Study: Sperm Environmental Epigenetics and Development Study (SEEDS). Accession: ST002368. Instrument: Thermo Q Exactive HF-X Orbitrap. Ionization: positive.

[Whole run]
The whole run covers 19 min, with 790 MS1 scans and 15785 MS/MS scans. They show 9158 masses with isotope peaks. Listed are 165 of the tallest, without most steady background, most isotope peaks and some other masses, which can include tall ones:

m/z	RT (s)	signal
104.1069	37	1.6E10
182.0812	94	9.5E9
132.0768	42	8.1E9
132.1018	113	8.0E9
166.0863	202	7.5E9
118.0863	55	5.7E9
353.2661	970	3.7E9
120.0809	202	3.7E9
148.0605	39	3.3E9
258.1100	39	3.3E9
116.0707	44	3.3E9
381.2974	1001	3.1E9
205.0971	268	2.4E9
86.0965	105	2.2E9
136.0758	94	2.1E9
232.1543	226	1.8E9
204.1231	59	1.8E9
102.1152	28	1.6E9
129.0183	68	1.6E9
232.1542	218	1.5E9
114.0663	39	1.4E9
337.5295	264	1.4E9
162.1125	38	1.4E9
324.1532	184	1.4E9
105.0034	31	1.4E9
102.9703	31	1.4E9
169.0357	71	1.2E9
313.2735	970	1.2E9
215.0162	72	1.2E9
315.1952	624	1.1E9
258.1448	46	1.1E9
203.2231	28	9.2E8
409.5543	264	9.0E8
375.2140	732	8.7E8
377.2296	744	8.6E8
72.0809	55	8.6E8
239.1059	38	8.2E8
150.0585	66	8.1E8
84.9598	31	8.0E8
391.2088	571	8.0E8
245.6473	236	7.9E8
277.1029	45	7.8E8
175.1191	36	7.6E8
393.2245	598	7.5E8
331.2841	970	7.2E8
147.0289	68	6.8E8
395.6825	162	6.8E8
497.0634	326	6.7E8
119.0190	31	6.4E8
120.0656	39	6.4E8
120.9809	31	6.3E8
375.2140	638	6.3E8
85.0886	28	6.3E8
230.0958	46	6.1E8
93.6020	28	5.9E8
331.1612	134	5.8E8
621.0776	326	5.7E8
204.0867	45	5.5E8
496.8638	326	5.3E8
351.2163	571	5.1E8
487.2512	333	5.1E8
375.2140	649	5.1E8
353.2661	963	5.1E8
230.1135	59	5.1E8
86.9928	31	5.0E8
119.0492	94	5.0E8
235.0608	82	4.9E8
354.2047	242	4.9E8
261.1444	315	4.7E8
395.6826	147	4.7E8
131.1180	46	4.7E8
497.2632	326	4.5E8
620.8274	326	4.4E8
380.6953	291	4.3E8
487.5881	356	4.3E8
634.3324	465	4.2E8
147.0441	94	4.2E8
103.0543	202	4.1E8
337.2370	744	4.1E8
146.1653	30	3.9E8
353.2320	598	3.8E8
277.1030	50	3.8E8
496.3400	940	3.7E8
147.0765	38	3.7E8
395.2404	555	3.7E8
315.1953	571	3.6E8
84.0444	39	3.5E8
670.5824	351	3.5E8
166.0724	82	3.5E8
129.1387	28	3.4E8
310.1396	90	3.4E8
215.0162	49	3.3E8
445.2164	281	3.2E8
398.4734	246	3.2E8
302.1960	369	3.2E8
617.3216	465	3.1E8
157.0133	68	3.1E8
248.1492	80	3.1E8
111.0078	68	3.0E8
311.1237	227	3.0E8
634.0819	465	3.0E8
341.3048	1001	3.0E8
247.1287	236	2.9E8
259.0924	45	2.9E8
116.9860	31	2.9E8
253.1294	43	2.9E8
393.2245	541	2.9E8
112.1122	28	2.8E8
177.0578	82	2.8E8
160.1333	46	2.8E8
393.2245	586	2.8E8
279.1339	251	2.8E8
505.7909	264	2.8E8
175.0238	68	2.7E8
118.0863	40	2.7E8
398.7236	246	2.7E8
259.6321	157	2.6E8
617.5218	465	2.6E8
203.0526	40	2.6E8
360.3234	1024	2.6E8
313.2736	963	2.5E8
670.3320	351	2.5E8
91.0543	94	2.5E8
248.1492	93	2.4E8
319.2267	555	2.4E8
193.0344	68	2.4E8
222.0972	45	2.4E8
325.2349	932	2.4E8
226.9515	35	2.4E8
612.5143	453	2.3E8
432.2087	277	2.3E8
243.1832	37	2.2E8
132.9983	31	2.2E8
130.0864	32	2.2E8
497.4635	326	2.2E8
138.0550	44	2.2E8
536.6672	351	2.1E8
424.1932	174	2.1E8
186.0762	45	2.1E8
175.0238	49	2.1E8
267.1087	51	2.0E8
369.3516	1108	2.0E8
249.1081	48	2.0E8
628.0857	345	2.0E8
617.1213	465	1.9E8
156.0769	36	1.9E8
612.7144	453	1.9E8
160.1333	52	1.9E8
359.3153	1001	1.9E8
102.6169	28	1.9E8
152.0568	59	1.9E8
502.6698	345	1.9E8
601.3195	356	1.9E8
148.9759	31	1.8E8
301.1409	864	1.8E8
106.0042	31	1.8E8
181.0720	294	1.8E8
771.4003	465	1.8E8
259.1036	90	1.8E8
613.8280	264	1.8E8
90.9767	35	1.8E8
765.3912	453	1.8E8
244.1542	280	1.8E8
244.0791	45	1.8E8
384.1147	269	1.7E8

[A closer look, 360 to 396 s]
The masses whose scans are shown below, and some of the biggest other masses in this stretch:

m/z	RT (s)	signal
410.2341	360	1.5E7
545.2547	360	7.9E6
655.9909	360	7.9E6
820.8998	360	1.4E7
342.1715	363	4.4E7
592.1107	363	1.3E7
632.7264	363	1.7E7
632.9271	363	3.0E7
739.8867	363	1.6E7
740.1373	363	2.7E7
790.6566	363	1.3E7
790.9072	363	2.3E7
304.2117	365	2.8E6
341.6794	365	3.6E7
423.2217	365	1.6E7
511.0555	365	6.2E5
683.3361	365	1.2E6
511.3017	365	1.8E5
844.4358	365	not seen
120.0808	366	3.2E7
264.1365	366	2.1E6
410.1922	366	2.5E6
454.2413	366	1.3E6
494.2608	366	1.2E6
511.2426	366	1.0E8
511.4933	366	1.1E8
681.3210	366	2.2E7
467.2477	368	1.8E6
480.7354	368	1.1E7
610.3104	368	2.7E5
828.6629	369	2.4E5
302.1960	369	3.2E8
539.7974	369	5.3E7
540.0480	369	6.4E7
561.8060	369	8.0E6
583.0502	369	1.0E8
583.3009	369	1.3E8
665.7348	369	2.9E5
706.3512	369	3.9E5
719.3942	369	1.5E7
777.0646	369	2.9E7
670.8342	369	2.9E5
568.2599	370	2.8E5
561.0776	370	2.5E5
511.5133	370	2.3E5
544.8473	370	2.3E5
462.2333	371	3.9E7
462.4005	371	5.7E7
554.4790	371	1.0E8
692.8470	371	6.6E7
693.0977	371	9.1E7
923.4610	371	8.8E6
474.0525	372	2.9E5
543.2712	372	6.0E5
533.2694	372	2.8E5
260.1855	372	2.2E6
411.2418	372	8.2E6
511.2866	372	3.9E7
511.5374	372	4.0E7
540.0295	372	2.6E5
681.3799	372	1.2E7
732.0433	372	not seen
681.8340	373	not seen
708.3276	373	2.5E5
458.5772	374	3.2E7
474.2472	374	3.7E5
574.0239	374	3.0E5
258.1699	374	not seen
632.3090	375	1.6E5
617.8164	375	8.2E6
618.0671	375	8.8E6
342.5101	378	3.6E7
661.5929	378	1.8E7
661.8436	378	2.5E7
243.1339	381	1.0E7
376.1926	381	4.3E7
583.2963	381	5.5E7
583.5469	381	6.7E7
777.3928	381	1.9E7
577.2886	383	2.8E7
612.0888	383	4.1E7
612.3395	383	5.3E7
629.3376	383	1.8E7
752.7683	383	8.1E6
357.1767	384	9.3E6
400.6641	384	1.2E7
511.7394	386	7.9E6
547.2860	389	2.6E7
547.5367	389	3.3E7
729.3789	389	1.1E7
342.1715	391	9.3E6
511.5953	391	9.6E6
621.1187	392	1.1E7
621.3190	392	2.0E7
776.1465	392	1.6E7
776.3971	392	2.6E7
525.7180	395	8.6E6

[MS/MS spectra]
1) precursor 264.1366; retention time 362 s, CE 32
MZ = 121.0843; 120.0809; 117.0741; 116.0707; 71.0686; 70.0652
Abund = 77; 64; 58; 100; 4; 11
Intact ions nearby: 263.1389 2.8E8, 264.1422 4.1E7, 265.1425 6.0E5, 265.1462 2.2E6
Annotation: By mass alone: 120.0809 C8H10N+, 116.0707 C5H10NO2+, 70.0652 C4H8N+. The spectrum may be mixed.

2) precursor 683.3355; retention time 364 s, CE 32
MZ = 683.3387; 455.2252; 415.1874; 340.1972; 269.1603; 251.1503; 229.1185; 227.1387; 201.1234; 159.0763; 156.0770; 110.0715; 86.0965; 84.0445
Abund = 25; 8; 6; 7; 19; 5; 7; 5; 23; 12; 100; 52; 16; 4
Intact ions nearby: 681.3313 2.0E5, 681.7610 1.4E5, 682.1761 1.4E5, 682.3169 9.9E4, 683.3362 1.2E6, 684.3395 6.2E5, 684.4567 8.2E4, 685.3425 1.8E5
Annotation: Likely formula C29H46N8O11 ([M+H]+, ion C29H47N8O11+). Confidence 0.93. Likely class: Polypeptides.
Assigned peaks:
84.0445: C4H6NO+
86.0965: C5H12N+
110.0715: C5H8N3+
156.0770: C6H10N3O2+
159.0763: C6H11N2O3+
201.1234: C9H17N2O3+
227.1387: C11H19N2O3+
229.1185: C10H17N2O4+
251.1503: C12H19N4O2+
415.1874: C22H27N2O6+
683.3387: C29H47N8O11+ (precursor)

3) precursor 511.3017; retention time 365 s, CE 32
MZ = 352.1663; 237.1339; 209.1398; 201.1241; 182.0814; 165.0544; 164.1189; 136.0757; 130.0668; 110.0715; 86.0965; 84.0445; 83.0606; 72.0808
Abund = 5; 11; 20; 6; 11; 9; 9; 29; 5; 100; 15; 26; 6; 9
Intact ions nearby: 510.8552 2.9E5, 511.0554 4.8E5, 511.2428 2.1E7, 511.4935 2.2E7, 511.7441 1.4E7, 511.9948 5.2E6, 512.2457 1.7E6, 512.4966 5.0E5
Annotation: By mass alone: 136.0757 C8H10NO+, 110.0715 C5H8N3+, 86.0965 C5H12N+, 84.0445 C4H6NO+, 83.0606 C4H7N2+, 72.0808 C4H10N+. The spectrum may be mixed.

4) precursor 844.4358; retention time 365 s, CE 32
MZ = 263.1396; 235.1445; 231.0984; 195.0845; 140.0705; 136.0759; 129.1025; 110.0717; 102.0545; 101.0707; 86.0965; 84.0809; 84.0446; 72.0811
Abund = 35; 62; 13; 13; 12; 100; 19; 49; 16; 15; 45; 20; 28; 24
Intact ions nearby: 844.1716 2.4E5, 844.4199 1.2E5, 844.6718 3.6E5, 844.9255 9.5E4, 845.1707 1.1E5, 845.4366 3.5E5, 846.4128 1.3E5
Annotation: By mass alone: 140.0705 C7H10NO2+, 136.0759 C8H10NO+, 129.1025 C6H13N2O+, 110.0717 C5H8N3+, 102.0545 C4H8NO2+, 101.0707 C4H9N2O+, 86.0965 C5H12N+, 84.0809 C5H10N+, 84.0446 C4H6NO+, 72.0811 C4H10N+.

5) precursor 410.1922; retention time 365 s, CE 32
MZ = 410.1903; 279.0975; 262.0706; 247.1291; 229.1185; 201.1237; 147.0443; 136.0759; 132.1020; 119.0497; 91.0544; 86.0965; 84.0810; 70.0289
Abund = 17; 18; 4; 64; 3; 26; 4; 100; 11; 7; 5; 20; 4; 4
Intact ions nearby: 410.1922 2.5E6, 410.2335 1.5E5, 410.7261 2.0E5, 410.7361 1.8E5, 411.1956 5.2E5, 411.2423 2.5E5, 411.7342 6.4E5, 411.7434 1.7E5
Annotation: Tentatively Tyr-Ile-Asp, CCC(C)C(NC(=O)C(N)Cc1ccc(O)cc1)C(=O)NC(CC(=O)O)C(=O)O or a related isomer (C19H27N3O7, [M+H]+). Confidence 0.52.
Assigned peaks:
70.0289: C3H4NO+
84.0810: C5H10N+
86.0965: C5H12N+
91.0544: C7H7+
119.0497: C8H7O+
132.1020: C6H14NO2+
136.0759: C8H10NO+
147.0443: C9H7O2+
201.1237: C9H17N2O3+
247.1291: C10H19N2O5+
279.0975: C13H15N2O5+
410.1903: C19H28N3O7+ (precursor)

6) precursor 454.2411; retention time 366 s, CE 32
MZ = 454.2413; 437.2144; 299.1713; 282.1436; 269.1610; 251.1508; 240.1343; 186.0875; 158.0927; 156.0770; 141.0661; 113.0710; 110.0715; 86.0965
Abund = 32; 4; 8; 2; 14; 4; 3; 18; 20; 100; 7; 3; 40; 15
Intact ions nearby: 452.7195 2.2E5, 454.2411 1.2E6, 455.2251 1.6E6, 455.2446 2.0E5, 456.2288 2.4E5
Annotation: Likely formula C19H31N7O6 ([M+H]+, ion C19H32N7O6+). Confidence 1.00. Likely class: Polypeptides.
Possible structures for C19H31N7O6 [M+H]+ (probability):
CC(C)CC(NC(=O)C(C)NC(=O)C(N)CC(N)=O)C(=O)NC(Cc1cnc[nH]1)C(=O)O (in silico), p=0.13
other, p=0.87
Assigned peaks:
86.0965: C5H12N+
110.0715: C5H8N3+
141.0661: C6H9N2O2+
156.0770: C6H10N3O2+
158.0927: C6H12N3O2+
186.0875: C7H12N3O3+
269.1610: C12H21N4O3+
299.1713: C13H23N4O4+
437.2144: C19H29N6O6+ (loss of NH3)
454.2413: C19H32N7O6+ (precursor)

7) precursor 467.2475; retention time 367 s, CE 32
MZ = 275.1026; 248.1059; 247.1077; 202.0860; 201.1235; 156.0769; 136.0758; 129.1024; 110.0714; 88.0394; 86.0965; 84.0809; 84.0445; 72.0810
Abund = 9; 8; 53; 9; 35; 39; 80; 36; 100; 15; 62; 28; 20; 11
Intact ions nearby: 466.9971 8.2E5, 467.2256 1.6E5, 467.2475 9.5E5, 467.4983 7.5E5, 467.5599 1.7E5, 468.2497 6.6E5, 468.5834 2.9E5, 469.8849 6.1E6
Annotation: By mass alone: 156.0769 C6H10N3O2+, 136.0758 C8H10NO+, 129.1024 C6H13N2O+, 110.0714 C5H8N3+, 88.0394 C3H6NO2+, 86.0965 C5H12N+, 84.0809 C5H10N+, 84.0445 C4H6NO+, 72.0810 C4H10N+. The spectrum may be mixed.

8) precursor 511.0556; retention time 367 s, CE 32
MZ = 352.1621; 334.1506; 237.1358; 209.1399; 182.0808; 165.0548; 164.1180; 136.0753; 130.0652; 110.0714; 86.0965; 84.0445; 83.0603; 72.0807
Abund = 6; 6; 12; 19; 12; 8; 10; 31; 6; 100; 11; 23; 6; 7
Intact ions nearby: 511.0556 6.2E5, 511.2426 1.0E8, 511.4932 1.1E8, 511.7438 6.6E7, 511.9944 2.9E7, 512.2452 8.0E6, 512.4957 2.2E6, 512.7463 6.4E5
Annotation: By mass alone: 164.1180 C9H14N3+, 130.0652 C9H8N+, 110.0714 C5H8N3+, 86.0965 C5H12N+, 84.0445 C4H6NO+, 83.0603 C4H7N2+, 72.0807 C4H10N+. The spectrum may be mixed.

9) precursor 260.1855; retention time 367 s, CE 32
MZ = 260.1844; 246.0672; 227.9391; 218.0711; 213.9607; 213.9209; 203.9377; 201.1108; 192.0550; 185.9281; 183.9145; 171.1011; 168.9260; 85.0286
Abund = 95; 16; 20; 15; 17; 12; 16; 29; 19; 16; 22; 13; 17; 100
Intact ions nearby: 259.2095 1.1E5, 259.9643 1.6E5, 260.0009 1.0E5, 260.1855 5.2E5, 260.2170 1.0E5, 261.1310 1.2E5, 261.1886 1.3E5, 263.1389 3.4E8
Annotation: Ion formula probably C13H26NO4+.

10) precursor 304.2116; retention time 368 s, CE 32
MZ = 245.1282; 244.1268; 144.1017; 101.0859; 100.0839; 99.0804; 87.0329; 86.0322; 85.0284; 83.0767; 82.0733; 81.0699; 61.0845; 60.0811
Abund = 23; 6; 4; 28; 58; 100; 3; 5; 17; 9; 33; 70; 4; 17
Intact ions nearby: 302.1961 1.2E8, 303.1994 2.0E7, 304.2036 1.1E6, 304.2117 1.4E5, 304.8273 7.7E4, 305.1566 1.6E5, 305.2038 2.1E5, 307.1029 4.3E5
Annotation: By mass alone: 99.0804 C6H11O+, 85.0284 C4H5O2+, 81.0699 C6H9+, 60.0811 C3H10N+. The spectrum may be mixed.

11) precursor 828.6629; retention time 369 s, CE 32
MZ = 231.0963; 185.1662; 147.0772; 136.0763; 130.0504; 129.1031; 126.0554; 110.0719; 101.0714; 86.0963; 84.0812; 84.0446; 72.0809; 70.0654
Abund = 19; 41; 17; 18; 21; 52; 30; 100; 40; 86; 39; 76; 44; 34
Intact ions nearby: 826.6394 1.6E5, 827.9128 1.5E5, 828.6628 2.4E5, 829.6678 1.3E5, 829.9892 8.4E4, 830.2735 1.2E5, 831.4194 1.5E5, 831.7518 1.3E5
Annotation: By mass alone: 136.0763 C8H10NO+, 130.0504 C5H8NO3+, 126.0554 C6H8NO2+, 101.0714 C4H9N2O+, 86.0963 C5H12N+, 84.0812 C5H10N+, 84.0446 C4H6NO+, 72.0809 C4H10N+, 70.0654 C4H8N+.

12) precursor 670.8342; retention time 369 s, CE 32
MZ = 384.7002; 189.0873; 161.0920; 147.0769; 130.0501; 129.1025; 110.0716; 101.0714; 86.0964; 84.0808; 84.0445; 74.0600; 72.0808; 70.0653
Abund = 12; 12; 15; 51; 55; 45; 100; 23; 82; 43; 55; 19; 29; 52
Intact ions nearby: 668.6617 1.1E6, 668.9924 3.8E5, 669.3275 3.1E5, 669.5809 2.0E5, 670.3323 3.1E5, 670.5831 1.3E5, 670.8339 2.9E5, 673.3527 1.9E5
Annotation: By mass alone: 161.0920 C6H13N2O3+, 147.0769 C5H11N2O3+, 130.0501 C5H8NO3+, 129.1025 C6H13N2O+, 110.0716 C5H8N3+, 101.0714 C4H9N2O+, 86.0964 C5H12N+, 84.0808 C5H10N+, 84.0445 C4H6NO+, 74.0600 C3H8NO+, 72.0808 C4H10N+, 70.0653 C4H8N+. The spectrum may be mixed.

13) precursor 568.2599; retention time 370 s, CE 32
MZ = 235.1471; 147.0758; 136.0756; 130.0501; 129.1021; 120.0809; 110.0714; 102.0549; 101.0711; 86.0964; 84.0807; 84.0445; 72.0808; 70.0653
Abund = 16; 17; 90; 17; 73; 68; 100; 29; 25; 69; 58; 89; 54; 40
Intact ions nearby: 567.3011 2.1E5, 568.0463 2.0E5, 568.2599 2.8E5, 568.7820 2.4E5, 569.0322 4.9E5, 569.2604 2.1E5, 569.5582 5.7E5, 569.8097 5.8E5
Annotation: By mass alone: 136.0756 C8H10NO+, 130.0501 C5H8NO3+, 129.1021 C6H13N2O+, 120.0809 C8H10N+, 110.0714 C5H8N3+, 102.0549 C4H8NO2+, 101.0711 C4H9N2O+, 86.0964 C5H12N+, 84.0807 C5H10N+, 84.0445 C4H6NO+, 72.0808 C4H10N+, 70.0653 C4H8N+. The spectrum may be mixed.

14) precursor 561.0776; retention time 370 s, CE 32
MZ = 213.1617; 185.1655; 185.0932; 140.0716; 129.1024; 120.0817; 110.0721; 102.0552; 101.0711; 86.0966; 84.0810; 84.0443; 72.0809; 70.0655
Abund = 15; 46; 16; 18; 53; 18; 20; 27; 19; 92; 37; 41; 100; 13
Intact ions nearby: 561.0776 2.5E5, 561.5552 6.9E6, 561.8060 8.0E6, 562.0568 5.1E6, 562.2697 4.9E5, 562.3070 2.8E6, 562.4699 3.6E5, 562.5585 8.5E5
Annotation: By mass alone: 129.1024 C6H13N2O+, 102.0552 C4H8NO2+, 101.0711 C4H9N2O+, 86.0966 C5H12N+, 84.0810 C5H10N+, 84.0443 C4H6NO+, 72.0809 C4H10N+, 70.0655 C4H8N+. The spectrum may be mixed.

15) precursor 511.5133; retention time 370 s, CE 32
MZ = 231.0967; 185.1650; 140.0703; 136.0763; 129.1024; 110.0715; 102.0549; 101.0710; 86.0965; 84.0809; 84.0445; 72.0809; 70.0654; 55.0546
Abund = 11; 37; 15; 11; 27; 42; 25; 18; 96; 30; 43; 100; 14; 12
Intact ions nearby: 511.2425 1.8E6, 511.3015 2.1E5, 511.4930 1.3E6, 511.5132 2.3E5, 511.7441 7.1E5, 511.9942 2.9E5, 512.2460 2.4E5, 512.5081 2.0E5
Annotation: By mass alone: 140.0703 C7H10NO2+, 136.0763 C8H10NO+, 129.1024 C6H13N2O+, 110.0715 C5H8N3+, 102.0549 C4H8NO2+, 101.0710 C4H9N2O+, 86.0965 C5H12N+, 84.0809 C5H10N+, 84.0445 C4H6NO+, 72.0809 C4H10N+, 70.0654 C4H8N+, 55.0546 C4H7+. The spectrum may be mixed.

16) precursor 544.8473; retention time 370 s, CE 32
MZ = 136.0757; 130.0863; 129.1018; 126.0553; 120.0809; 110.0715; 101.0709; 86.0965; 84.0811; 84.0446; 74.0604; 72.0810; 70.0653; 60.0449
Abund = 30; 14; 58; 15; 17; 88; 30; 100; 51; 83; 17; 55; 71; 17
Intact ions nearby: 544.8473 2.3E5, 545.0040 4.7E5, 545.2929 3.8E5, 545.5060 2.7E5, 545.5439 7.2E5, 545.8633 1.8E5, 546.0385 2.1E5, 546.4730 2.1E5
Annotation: By mass alone: 136.0757 C8H10NO+, 130.0863 C6H12NO2+, 126.0553 C6H8NO2+, 120.0809 C8H10N+, 110.0715 C5H8N3+, 101.0709 C4H9N2O+, 86.0965 C5H12N+, 84.0811 C5H10N+, 84.0446 C4H6NO+, 74.0604 C3H8NO+, 72.0810 C4H10N+, 70.0653 C4H8N+, 60.0449 C2H6NO+. The spectrum may be mixed.

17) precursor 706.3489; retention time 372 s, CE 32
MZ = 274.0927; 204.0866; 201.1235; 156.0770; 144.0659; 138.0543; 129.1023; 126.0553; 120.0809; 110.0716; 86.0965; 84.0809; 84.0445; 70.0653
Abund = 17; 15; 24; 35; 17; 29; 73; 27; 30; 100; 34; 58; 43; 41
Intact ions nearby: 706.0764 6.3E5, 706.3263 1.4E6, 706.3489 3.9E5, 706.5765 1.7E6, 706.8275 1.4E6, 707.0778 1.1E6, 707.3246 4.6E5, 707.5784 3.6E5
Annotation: Ion formula probably C29H49N9NaO10+. This ion alone may not settle the call. Confidence 0.63. The spectrum may be mixed.
Assigned peaks:
70.0653: C4H8N+
84.0445: C4H6NO+
84.0809: C5H10N+
86.0965: C5H12N+
110.0716: C5H8N3+
120.0809: C8H10N+
126.0553: C6H8NO2+
129.1023: C6H13N2O+
138.0543: C7H8NO2+
144.0659: C6H10NO3+
156.0770: C6H10N3O2+
201.1235: C9H17N2O3+

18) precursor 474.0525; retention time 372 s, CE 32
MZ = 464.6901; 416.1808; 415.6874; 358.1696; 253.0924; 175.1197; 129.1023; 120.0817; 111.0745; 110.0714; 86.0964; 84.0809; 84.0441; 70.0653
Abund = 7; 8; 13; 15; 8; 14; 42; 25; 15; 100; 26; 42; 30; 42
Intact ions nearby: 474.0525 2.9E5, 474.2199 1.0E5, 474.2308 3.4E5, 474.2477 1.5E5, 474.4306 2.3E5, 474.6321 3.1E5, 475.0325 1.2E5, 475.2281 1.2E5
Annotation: By mass alone: 129.1023 C6H13N2O+, 110.0714 C5H8N3+, 86.0964 C5H12N+, 84.0809 C5H10N+, 84.0441 C4H6NO+, 70.0653 C4H8N+. The spectrum may be mixed.

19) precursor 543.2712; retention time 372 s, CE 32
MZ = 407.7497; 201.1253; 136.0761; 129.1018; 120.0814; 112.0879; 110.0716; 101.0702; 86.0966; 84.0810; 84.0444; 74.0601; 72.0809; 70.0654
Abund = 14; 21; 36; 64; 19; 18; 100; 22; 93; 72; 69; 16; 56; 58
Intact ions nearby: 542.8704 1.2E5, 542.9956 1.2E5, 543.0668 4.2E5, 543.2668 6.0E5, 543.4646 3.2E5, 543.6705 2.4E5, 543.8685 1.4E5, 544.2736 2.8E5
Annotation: Tentative formulas, best first: C30H35N6O4+, score 0.13. By mass alone: 136.0761 C8H10NO+, 120.0814 C8H10N+, 110.0716 C5H8N3+, 86.0966 C5H12N+, 84.0810 C5H10N+, 84.0444 C4H6NO+, 74.0601 C3H8NO+, 72.0809 C4H10N+, 70.0654 C4H8N+. The spectrum may be mixed.

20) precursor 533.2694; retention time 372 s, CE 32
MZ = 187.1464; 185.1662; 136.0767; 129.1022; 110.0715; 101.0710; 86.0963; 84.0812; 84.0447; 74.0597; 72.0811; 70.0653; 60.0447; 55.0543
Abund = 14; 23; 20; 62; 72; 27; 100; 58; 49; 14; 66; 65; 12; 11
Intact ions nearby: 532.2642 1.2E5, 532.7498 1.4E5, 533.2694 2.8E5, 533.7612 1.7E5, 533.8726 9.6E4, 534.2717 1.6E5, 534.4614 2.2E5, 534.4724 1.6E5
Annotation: By mass alone: 129.1022 C6H13N2O+, 110.0715 C5H8N3+, 101.0710 C4H9N2O+, 86.0963 C5H12N+, 84.0812 C5H10N+, 84.0447 C4H6NO+, 74.0597 C3H8NO+, 72.0811 C4H10N+, 70.0653 C4H8N+, 60.0447 C2H6NO+, 55.0543 C4H7+. The spectrum may be mixed.

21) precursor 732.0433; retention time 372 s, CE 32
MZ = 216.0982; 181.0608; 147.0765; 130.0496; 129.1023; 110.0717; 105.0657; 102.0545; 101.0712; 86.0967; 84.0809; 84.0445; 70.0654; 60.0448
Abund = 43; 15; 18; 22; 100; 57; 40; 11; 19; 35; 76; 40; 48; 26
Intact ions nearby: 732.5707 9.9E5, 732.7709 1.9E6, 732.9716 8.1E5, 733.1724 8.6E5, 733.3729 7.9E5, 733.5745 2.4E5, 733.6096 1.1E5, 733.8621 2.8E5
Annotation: By mass alone: 147.0765 C5H11N2O3+, 130.0496 C5H8NO3+, 129.1023 C6H13N2O+, 110.0717 C5H8N3+, 105.0657 C3H9N2O2+, 102.0545 C4H8NO2+, 101.0712 C4H9N2O+, 86.0967 C5H12N+, 84.0809 C5H10N+, 84.0445 C4H6NO+, 70.0654 C4H8N+, 60.0448 C2H6NO+.

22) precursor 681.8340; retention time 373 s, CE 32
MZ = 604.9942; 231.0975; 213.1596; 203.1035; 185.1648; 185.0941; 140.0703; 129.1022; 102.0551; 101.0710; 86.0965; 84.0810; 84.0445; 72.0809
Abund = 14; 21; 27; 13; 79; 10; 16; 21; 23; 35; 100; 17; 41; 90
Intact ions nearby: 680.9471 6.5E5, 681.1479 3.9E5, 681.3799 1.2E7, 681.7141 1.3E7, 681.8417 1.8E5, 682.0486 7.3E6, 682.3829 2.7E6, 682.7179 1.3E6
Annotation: By mass alone: 129.1022 C6H13N2O+, 102.0551 C4H8NO2+, 101.0710 C4H9N2O+, 86.0965 C5H12N+, 84.0810 C5H10N+, 84.0445 C4H6NO+, 72.0809 C4H10N+.

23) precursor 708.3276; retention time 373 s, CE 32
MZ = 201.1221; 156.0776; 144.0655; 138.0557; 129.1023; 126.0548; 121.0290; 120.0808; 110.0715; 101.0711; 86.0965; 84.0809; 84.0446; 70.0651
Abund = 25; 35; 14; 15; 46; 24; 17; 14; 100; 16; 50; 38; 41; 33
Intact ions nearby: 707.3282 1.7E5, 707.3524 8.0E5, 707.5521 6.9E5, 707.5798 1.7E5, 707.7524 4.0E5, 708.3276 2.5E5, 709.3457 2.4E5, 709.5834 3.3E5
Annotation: By mass alone: 144.0655 C6H10NO3+, 138.0557 C7H8NO2+, 129.1023 C6H13N2O+, 126.0548 C6H8NO2+, 120.0808 C8H10N+, 110.0715 C5H8N3+, 101.0711 C4H9N2O+, 86.0965 C5H12N+, 84.0809 C5H10N+, 84.0446 C4H6NO+, 70.0651 C4H8N+. The spectrum may be mixed.

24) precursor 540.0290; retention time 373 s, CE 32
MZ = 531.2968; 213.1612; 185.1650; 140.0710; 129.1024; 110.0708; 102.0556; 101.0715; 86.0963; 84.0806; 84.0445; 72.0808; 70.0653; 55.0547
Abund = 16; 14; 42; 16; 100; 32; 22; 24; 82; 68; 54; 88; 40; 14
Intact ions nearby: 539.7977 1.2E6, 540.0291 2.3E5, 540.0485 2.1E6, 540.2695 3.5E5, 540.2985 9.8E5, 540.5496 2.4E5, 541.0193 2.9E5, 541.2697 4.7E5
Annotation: By mass alone: 140.0710 C7H10NO2+, 129.1024 C6H13N2O+, 110.0708 C5H8N3+, 102.0556 C4H8NO2+, 101.0715 C4H9N2O+, 86.0963 C5H12N+, 84.0806 C5H10N+, 84.0445 C4H6NO+, 72.0808 C4H10N+, 70.0653 C4H8N+, 55.0547 C4H7+. The spectrum may be mixed.

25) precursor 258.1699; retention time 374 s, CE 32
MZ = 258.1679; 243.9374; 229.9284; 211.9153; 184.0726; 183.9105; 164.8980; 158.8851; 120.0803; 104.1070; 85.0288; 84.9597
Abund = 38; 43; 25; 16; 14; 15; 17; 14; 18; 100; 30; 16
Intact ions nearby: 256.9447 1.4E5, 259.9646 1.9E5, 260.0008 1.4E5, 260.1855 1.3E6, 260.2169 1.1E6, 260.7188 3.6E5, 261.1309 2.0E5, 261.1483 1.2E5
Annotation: A weak lead: CAR 6:1, C13H23NO4, [M+H]+. This scan alone may not settle the call. Confidence 0.60.
Assigned peaks:
85.0288: C4H5O2+
104.1070: C5H14NO+
120.0803: C8H10N+
258.1679: C13H24NO4+ (precursor)

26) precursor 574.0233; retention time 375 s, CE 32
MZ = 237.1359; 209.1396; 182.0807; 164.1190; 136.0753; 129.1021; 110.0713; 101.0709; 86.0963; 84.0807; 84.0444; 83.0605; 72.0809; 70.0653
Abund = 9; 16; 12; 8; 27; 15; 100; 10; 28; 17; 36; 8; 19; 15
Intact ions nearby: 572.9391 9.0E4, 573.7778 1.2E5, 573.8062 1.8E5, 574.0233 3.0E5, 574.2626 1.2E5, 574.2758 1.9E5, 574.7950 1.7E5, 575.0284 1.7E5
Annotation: By mass alone: 129.1021 C6H13N2O+, 110.0713 C5H8N3+, 101.0709 C4H9N2O+, 86.0963 C5H12N+, 84.0807 C5H10N+, 84.0444 C4H6NO+, 83.0605 C4H7N2+, 72.0809 C4H10N+, 70.0653 C4H8N+. The spectrum may be mixed.

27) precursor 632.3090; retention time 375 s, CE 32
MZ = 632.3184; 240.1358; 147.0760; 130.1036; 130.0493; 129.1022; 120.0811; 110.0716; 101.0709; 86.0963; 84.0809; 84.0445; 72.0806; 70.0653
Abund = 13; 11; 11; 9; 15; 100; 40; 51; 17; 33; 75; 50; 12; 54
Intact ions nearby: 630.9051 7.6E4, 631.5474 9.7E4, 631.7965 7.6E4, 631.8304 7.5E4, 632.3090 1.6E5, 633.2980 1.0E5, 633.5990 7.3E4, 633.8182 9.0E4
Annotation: By mass alone: 147.0760 C5H11N2O3+, 129.1022 C6H13N2O+, 120.0811 C8H10N+, 110.0716 C5H8N3+, 101.0709 C4H9N2O+, 86.0963 C5H12N+, 84.0809 C5H10N+, 84.0445 C4H6NO+, 72.0806 C4H10N+, 70.0653 C4H8N+.

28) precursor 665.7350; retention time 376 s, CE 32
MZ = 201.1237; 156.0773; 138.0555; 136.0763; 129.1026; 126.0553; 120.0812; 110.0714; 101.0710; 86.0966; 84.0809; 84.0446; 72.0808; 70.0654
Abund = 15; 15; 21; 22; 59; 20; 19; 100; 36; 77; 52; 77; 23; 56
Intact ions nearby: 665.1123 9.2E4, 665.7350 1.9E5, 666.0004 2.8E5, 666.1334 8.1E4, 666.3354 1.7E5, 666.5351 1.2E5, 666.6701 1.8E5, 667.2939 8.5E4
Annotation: By mass alone: 138.0555 C7H8NO2+, 136.0763 C8H10NO+, 129.1026 C6H13N2O+, 126.0553 C6H8NO2+, 120.0812 C8H10N+, 110.0714 C5H8N3+, 101.0710 C4H9N2O+, 86.0966 C5H12N+, 84.0809 C5H10N+, 84.0446 C4H6NO+, 72.0808 C4H10N+, 70.0654 C4H8N+. The spectrum may be mixed.

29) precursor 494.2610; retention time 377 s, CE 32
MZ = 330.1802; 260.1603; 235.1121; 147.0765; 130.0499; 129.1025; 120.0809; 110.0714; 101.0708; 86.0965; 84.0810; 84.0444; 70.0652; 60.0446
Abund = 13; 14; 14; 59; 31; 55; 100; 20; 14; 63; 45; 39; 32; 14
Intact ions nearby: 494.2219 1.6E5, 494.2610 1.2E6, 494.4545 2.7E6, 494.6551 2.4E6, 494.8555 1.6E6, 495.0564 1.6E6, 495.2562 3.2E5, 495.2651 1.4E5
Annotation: Likely formula C23H35N5O7 ([M+H]+, ion C23H36N5O7+). Confidence 0.75. The spectrum may be mixed.
Assigned peaks:
60.0446: C2H6NO+
70.0652: C4H8N+
84.0444: C4H6NO+
84.0810: C5H10N+
86.0965: C5H12N+
101.0708: C4H9N2O+
110.0714: C5H8N3+
120.0809: C8H10N+
129.1025: C6H13N2O+
130.0499: C5H8NO3+
147.0765: C5H11N2O3+
235.1121: C17H15O+
260.1603: C11H22N3O4+
330.1802: C18H24N3O3+

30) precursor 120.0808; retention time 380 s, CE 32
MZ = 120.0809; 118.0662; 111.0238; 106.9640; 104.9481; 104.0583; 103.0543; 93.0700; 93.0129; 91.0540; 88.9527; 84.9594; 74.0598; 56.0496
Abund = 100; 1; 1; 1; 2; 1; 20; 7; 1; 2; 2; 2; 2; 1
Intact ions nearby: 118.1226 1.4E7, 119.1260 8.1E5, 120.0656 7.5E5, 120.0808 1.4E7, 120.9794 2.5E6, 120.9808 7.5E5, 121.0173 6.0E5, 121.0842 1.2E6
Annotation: Composition C8H10N+; not identified further. Confidence 1.00.
Assigned peaks:
56.0496: C3H6N+ (loss of C5H4)
91.0540: C7H7+ (loss of CH3N)
93.0700: C7H9+ (loss of HCN)
103.0543: C8H7+ (loss of NH3)
120.0809: C8H10N+ (precursor)

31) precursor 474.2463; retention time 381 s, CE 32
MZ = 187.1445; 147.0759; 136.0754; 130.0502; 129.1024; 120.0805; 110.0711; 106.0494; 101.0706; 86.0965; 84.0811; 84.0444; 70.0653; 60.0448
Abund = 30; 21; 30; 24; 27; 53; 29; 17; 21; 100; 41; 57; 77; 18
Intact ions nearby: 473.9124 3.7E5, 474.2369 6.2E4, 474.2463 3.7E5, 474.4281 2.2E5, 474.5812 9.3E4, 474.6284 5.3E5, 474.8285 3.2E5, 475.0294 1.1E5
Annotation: By mass alone: 147.0759 C5H11N2O3+, 136.0754 C8H10NO+, 130.0502 C5H8NO3+, 129.1024 C6H13N2O+, 120.0805 C8H10N+, 110.0711 C5H8N3+, 106.0494 C3H8NO3+, 101.0706 C4H9N2O+, 86.0965 C5H12N+, 84.0811 C5H10N+, 84.0444 C4H6NO+, 70.0653 C4H8N+, 60.0448 C2H6NO+. The spectrum may be mixed.

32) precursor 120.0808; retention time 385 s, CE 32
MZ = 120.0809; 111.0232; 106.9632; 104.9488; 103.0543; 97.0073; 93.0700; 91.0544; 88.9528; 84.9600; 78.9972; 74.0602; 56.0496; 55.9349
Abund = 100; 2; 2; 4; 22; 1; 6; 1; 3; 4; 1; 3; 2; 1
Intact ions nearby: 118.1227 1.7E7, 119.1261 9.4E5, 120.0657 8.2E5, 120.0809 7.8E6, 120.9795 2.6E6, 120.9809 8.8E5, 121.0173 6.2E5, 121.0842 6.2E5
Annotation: Composition C8H10N+; not identified further. Confidence 1.00.
Assigned peaks:
56.0496: C3H6N+ (loss of C5H4)
91.0544: C7H7+ (loss of CH3N)
93.0700: C7H9+ (loss of HCN)
103.0543: C8H7+ (loss of NH3)
120.0809: C8H10N+ (precursor)

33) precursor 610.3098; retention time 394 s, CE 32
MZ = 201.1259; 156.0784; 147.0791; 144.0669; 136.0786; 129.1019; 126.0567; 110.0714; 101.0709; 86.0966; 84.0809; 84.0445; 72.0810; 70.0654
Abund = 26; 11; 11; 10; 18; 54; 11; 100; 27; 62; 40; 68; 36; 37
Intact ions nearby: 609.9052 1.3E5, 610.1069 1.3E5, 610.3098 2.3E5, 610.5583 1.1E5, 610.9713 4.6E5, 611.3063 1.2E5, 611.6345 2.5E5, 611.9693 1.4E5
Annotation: By mass alone: 110.0714 C5H8N3+, 101.0709 C4H9N2O+, 86.0966 C5H12N+, 84.0809 C5H10N+, 84.0445 C4H6NO+, 72.0810 C4H10N+, 70.0654 C4H8N+. The spectrum may be mixed.

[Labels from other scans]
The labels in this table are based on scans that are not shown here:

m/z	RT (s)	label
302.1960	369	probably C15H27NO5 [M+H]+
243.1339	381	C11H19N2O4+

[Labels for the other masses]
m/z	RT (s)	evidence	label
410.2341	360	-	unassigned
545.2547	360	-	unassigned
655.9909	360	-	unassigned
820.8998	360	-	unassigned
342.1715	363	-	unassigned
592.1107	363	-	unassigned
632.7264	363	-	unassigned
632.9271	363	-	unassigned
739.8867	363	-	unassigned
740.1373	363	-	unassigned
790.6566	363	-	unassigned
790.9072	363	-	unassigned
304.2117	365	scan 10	unassigned
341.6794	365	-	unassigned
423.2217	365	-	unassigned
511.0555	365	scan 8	unassigned
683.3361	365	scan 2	probably C29H46N8O11 [M+H]+
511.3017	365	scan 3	unassigned
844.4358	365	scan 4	unassigned
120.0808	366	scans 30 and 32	C8H10N+
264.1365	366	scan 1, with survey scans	probably an isotope peak of 263.1389
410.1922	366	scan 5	tentatively Tyr-Ile-Asp or an isomer, C19H27N3O7 [M+H]+
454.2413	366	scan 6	probably C19H31N7O6 [M+H]+
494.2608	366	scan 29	probably C23H35N5O7 [M+H]+ (the spectrum may be mixed)
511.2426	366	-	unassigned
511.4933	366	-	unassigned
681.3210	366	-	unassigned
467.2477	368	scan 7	unassigned
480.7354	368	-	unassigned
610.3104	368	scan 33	unassigned
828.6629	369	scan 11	unassigned
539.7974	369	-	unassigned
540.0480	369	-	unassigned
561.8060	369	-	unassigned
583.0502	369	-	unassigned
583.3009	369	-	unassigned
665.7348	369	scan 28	unassigned
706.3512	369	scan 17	tentatively C29H49N9NaO10+ (the spectrum may be mixed)
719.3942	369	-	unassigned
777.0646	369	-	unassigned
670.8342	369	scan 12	unassigned
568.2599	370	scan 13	unassigned
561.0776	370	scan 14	unassigned
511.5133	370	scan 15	unassigned
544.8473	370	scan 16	unassigned
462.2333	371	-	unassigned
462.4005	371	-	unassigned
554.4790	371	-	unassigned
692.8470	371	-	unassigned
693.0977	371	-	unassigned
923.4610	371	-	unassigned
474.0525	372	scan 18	unassigned
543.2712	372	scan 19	unassigned
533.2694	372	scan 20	unassigned
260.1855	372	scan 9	tentatively C13H26NO4+
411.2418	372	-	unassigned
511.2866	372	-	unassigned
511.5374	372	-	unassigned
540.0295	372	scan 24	unassigned
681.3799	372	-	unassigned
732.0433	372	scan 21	unassigned
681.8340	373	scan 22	unassigned
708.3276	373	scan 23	unassigned
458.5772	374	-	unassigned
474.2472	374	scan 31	unassigned
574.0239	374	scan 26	unassigned
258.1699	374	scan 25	tentatively CAR 6:1, C13H23NO4 [M+H]+ (not in the survey scan, so doubtful)
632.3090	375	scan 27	unassigned
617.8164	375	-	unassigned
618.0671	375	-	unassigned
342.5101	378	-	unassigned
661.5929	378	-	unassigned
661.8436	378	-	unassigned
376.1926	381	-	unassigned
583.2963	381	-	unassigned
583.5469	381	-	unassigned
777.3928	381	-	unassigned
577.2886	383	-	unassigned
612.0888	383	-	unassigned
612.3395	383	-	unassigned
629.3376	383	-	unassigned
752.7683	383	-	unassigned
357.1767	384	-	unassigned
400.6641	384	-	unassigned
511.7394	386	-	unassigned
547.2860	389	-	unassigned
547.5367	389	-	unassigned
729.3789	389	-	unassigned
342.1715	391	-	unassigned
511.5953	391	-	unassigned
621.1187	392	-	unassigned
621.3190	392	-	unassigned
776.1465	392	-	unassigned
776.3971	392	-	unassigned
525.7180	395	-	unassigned